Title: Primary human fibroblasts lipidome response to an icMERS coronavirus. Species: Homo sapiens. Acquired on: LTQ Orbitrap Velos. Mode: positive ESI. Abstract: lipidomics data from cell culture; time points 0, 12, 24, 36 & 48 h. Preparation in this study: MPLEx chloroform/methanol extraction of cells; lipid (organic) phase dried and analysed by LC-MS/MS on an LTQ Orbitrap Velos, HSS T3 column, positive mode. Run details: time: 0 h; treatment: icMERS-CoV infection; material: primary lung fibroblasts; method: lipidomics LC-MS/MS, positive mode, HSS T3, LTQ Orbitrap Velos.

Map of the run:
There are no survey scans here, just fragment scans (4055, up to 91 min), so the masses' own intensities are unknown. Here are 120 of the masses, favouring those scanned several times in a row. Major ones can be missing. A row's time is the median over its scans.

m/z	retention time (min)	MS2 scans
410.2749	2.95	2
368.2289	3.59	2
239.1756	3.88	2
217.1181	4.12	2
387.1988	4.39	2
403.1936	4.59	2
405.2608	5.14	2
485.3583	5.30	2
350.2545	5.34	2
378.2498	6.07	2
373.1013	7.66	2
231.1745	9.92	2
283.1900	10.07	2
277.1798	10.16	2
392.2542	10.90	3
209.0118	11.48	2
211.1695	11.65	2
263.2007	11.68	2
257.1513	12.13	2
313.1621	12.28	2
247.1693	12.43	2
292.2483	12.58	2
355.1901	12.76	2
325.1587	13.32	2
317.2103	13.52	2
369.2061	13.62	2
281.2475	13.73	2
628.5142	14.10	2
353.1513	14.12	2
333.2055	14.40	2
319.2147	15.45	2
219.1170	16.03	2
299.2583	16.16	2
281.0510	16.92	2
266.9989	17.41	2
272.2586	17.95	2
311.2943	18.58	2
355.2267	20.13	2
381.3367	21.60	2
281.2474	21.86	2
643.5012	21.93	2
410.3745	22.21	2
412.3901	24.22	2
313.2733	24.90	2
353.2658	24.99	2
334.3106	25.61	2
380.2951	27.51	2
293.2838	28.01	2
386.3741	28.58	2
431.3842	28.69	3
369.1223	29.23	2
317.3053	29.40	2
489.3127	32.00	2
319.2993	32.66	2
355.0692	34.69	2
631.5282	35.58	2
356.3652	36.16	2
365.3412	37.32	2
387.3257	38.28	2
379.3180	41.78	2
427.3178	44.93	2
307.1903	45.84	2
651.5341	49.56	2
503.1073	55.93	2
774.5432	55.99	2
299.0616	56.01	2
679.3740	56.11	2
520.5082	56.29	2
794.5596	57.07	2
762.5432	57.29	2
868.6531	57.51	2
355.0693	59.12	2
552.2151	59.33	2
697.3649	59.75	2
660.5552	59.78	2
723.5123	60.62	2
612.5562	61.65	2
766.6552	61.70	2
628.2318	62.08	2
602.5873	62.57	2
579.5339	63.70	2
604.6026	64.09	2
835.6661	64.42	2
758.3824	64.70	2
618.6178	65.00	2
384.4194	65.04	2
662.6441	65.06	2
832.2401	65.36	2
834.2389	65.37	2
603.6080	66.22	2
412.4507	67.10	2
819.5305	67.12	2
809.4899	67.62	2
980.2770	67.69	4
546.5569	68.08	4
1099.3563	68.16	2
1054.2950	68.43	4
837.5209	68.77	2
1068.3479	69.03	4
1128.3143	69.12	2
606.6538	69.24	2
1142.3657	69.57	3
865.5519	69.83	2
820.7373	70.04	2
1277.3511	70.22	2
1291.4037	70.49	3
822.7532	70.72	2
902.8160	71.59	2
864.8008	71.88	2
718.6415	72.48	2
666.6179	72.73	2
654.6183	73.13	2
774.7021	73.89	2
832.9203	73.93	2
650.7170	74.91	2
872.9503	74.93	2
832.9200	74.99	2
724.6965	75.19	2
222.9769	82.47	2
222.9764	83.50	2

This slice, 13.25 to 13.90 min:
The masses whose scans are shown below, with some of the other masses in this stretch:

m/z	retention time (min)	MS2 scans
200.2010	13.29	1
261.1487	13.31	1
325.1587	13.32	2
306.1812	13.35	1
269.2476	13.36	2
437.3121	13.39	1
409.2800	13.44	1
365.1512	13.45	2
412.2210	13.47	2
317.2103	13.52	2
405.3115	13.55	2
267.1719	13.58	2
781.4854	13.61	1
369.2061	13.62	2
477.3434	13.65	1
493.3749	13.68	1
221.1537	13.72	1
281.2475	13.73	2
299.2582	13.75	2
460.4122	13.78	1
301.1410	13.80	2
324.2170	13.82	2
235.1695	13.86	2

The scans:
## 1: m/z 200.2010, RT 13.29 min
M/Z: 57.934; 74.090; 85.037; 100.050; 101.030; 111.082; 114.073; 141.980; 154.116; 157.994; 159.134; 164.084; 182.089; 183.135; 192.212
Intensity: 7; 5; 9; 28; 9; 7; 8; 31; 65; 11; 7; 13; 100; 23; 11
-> Best ion formula, uncertain: C12H26NO+. Much of the strong signal is not assigned to this ion.

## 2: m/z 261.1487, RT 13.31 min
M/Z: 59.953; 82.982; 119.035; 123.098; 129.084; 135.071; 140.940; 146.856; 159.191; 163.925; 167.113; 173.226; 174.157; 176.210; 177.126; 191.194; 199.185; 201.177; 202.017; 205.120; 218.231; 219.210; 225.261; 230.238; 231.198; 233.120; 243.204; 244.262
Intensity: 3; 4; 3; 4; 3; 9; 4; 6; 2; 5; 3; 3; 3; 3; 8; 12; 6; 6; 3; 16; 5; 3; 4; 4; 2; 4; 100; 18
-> Best ion formula, uncertain: C16H21O3+. This scan alone may not settle the call. Much of the strong signal is not assigned to this ion.

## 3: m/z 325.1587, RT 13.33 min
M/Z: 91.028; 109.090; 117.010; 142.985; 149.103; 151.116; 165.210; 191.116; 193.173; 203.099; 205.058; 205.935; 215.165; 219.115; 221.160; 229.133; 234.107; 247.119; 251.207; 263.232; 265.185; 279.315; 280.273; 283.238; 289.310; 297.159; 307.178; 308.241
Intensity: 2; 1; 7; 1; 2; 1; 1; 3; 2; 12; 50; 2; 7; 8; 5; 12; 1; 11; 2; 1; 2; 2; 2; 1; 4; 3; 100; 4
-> The ion is C24H21O+. This scan alone may not settle the call. Much of the strong signal is not assigned to this ion.

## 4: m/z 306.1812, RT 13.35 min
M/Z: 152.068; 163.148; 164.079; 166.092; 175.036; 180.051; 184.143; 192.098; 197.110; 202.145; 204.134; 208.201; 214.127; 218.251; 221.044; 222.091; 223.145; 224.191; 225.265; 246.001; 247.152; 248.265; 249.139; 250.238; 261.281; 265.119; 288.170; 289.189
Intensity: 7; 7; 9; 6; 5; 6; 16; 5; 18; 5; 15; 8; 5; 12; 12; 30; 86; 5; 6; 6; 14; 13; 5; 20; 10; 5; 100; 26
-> Ion C16H24N3O3+, likely [M+H]+ of C16H23N3O3; structure open. Confidence 0.82.
Fragment ions: 163.148 C12H19+ (loss of C4H5N3O3); 204.134 C8H18N3O3+ (loss of C8H6); 223.145 C12H19N2O2+ (loss of C4H5NO); 288.170 C16H22N3O2+ (loss of H2O)

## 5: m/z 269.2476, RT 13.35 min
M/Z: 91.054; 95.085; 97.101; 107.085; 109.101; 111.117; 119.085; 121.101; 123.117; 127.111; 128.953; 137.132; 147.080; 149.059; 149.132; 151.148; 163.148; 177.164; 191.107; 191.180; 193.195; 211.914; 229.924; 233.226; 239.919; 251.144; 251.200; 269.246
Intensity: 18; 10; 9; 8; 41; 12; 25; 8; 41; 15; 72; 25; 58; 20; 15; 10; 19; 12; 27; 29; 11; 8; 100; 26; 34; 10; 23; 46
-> Ion C17H33O2+, likely [M+H]+ of C17H32O2; structure open.

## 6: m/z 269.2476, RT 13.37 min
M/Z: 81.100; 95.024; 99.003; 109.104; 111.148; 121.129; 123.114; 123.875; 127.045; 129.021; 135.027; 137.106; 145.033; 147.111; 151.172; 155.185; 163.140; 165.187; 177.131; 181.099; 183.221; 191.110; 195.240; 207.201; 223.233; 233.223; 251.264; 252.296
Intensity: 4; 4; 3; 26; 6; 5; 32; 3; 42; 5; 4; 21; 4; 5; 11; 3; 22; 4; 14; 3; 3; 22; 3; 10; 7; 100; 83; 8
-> The ion is C17H33O2+. This scan alone may not settle the call. Much of the strong signal is not assigned to this ion.

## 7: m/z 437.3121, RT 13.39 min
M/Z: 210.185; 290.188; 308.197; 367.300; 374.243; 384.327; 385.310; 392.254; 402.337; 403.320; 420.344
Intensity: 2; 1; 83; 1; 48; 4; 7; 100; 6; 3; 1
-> Best ion formula, uncertain: C23H41N4O4+. Confidence 0.54.
Fragment ions: 308.197 C16H26N3O3+ (loss of C7H15NO); 374.243 C21H32N3O3+; 392.254 C21H34N3O4+ (loss of C2H7N)

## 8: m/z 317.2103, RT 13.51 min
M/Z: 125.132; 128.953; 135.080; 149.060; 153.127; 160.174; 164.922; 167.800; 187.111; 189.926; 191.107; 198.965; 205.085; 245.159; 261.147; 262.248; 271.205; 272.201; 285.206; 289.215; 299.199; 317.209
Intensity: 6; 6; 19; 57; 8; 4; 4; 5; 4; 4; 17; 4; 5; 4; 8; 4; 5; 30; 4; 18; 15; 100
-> Losses from the precursor: H2O to 299.199, CO to 289.215, C4H8 to 261.147. Fragments with one fitting formula: 153.127 C10H17O+, 135.080 C9H11O+, 125.132 C9H17+. No formula scored well. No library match.

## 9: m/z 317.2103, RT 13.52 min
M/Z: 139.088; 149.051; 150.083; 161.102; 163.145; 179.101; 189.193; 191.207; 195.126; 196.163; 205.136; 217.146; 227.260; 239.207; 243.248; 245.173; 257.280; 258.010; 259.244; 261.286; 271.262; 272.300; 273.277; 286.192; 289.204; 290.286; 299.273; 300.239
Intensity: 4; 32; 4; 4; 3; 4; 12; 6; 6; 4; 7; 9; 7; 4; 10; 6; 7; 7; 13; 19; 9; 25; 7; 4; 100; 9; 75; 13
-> Best ion formula, uncertain: C20H29O3+. This scan alone may not settle the call. Much of the strong signal is not assigned to this ion.

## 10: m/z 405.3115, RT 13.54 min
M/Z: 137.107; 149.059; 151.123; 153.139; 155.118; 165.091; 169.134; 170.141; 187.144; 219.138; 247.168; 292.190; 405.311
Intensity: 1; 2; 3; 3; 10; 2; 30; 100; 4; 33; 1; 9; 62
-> Candidate ion formulas, none certain: C24H41N2O3+, score 0.84. The first would be C24H40N2O3 as [M+H]+. If C24H41N2O3+: peaks explained: 292.190 C17H26NO3+, 219.138 C14H19O2+, 187.144 C9H19N2O2+, 169.134 C9H17N2O+, 155.118 C8H15N2O+. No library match.

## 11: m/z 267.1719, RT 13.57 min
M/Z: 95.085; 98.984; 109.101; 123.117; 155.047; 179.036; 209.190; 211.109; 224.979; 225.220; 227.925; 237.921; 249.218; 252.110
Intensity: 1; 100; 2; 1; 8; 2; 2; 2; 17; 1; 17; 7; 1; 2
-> Likely Tributyl phosphate, CCCCOP(=O)(OCCCC)OCCCC (C12H27O4P, [M+H]+). Confidence 0.87. Class: Organic phosphoric acids and derivatives.
Fragment ions: 98.984 H4O4P+ (loss of C12H24); 155.047 C4H12O4P+ (loss of C8H16)
Structure candidates for C12H27O4P [M+H]+, most likely first: 0.87 Tributyl phosphate, CCCCOP(=O)(OCCCC)OCCCC; 0.13 something else

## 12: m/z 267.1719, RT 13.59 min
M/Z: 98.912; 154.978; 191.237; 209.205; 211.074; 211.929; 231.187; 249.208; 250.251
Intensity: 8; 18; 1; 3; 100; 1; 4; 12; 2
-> Best ion formula, uncertain: C12H28O4P+. Much of the strong signal is not assigned to this ion.

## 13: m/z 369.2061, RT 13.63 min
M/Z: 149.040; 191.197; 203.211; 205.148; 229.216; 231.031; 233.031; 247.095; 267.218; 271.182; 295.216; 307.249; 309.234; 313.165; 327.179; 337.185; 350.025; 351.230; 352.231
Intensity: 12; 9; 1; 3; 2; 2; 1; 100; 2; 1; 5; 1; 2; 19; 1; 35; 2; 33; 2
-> The ion is C23H29O4+. This scan alone may not settle the call.

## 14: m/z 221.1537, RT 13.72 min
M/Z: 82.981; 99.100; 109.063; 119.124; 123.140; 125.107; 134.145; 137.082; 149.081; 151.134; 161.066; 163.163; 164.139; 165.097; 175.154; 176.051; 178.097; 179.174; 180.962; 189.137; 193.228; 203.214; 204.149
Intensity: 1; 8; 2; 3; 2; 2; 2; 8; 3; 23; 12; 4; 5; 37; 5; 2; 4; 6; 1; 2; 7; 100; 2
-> The ion is C14H21O2+. This scan alone may not settle the call. Much of the strong signal is not assigned to this ion.

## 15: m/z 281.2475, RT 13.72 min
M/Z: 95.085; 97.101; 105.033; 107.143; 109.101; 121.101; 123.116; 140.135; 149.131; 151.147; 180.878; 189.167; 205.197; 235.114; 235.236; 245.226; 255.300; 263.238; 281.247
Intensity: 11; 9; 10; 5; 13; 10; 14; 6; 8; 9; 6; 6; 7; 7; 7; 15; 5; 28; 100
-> The ion is C18H33O2+.

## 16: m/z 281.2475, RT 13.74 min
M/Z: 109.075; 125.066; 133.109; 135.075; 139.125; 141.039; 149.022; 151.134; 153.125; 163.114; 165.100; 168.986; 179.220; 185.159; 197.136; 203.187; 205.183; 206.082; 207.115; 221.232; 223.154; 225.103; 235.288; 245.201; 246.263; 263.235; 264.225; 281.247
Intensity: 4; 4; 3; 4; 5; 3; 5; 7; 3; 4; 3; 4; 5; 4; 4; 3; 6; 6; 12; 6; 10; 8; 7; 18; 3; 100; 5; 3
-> Best ion formula, uncertain: C18H33O2+.

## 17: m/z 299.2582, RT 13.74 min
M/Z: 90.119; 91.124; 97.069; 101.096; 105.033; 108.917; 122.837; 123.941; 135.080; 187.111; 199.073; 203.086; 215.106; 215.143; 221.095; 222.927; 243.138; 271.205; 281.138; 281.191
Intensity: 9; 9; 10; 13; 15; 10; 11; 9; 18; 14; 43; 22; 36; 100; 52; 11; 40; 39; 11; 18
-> Best ion formula, uncertain: C18H35O3+. Another ion of the same compound would help confirm this.

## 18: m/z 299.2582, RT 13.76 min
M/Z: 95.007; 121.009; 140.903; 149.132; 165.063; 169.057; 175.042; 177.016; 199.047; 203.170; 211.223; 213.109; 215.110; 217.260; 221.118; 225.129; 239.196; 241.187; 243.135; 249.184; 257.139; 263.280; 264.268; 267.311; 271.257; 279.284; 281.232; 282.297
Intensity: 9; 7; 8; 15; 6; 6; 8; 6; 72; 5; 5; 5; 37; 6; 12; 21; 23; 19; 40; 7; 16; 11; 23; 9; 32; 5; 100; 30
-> Best ion formula, uncertain: C18H35O3+. Much of the strong signal is not assigned to this ion.

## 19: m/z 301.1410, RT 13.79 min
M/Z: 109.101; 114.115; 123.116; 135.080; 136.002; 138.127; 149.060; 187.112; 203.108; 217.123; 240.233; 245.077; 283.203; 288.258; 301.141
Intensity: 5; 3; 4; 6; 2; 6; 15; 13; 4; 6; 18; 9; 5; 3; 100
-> Ion C16H22NaO4+, likely [M+Na]+ of C16H22O4; structure open. Confidence 0.84.
Fragment ions: 109.101 C8H13+ (loss of C8H9NaO4); 123.116 C9H15+ (loss of C7H7NaO4); 135.080 C9H11O+ (loss of C7H11NaO3); 149.060 C9H9O2+ (loss of C7H13NaO2); 187.112 C13H15O+ (loss of C3H7NaO3); 217.123 C14H17O2+ (loss of C2H5NaO2); 301.141 C16H22NaO4+ precursor
Structure candidates for C16H22O4 [M+Na]+, most likely first: 0.23 Dibutyl phthalate, CCCCOC(=O)c1ccccc1C(=O)OCCCC; 0.04 Diisobutyl phthalate, CC(C)COC(=O)c1ccccc1C(=O)OCC(C)C; 0.73 something else

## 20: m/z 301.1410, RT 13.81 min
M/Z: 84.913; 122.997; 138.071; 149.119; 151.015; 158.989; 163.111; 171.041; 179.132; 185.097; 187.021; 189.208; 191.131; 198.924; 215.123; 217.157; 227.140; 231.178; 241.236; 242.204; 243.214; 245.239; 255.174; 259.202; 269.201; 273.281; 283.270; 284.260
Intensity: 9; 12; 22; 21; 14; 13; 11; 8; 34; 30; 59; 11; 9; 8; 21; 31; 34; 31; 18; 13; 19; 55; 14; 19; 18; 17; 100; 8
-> Best ion formula, uncertain: C16H22NaO4+. Much of the strong signal is not assigned to this ion.

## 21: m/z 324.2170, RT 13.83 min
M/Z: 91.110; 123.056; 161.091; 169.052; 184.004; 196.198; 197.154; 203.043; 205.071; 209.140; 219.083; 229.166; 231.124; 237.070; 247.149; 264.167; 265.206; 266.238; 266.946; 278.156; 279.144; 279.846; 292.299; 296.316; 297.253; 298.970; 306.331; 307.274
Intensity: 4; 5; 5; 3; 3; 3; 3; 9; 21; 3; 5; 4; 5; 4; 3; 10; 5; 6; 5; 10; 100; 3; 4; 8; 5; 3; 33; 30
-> Best ion formula, uncertain: C18H30NO4+.

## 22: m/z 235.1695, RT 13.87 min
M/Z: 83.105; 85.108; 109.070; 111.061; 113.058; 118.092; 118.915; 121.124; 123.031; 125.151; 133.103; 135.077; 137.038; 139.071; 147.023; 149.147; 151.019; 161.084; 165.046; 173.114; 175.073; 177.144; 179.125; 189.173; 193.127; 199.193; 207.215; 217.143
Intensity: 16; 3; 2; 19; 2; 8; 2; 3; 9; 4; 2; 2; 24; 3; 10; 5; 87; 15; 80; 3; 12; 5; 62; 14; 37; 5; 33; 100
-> The ion is C15H23O2+. This scan alone may not settle the call. Much of the strong signal is not assigned to this ion.

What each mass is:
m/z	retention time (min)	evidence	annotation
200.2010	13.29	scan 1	tentatively C12H26NO+ (the spectrum may be mixed)
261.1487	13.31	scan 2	tentatively C16H21O3+ (the spectrum may be mixed)
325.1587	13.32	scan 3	probably C24H21O+ (the spectrum may be mixed)
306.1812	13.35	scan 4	probably C16H23N3O3 [M+H]+
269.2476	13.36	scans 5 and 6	probably C17H32O2 [M+H]+
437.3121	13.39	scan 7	tentatively C23H41N4O4+
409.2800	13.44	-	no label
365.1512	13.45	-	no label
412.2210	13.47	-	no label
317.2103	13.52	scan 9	tentatively C20H29O3+ (the spectrum may be mixed)
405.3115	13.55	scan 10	no label
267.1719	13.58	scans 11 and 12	likely Tributyl phosphate, C12H27O4P [M+H]+, usually a lab contaminant
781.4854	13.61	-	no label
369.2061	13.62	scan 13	probably C23H29O4+
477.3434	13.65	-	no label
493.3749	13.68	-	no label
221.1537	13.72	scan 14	probably C14H21O2+ (the spectrum may be mixed)
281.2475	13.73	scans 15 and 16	probably C18H33O2+
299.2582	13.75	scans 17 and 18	tentatively C18H35O3+
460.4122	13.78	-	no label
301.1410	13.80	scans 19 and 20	probably C16H22O4 [M+Na]+
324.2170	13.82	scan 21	tentatively C18H30NO4+
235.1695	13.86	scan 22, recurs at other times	probably C15H23O2+ (the spectrum may be mixed) (perhaps background, or a peak's tail)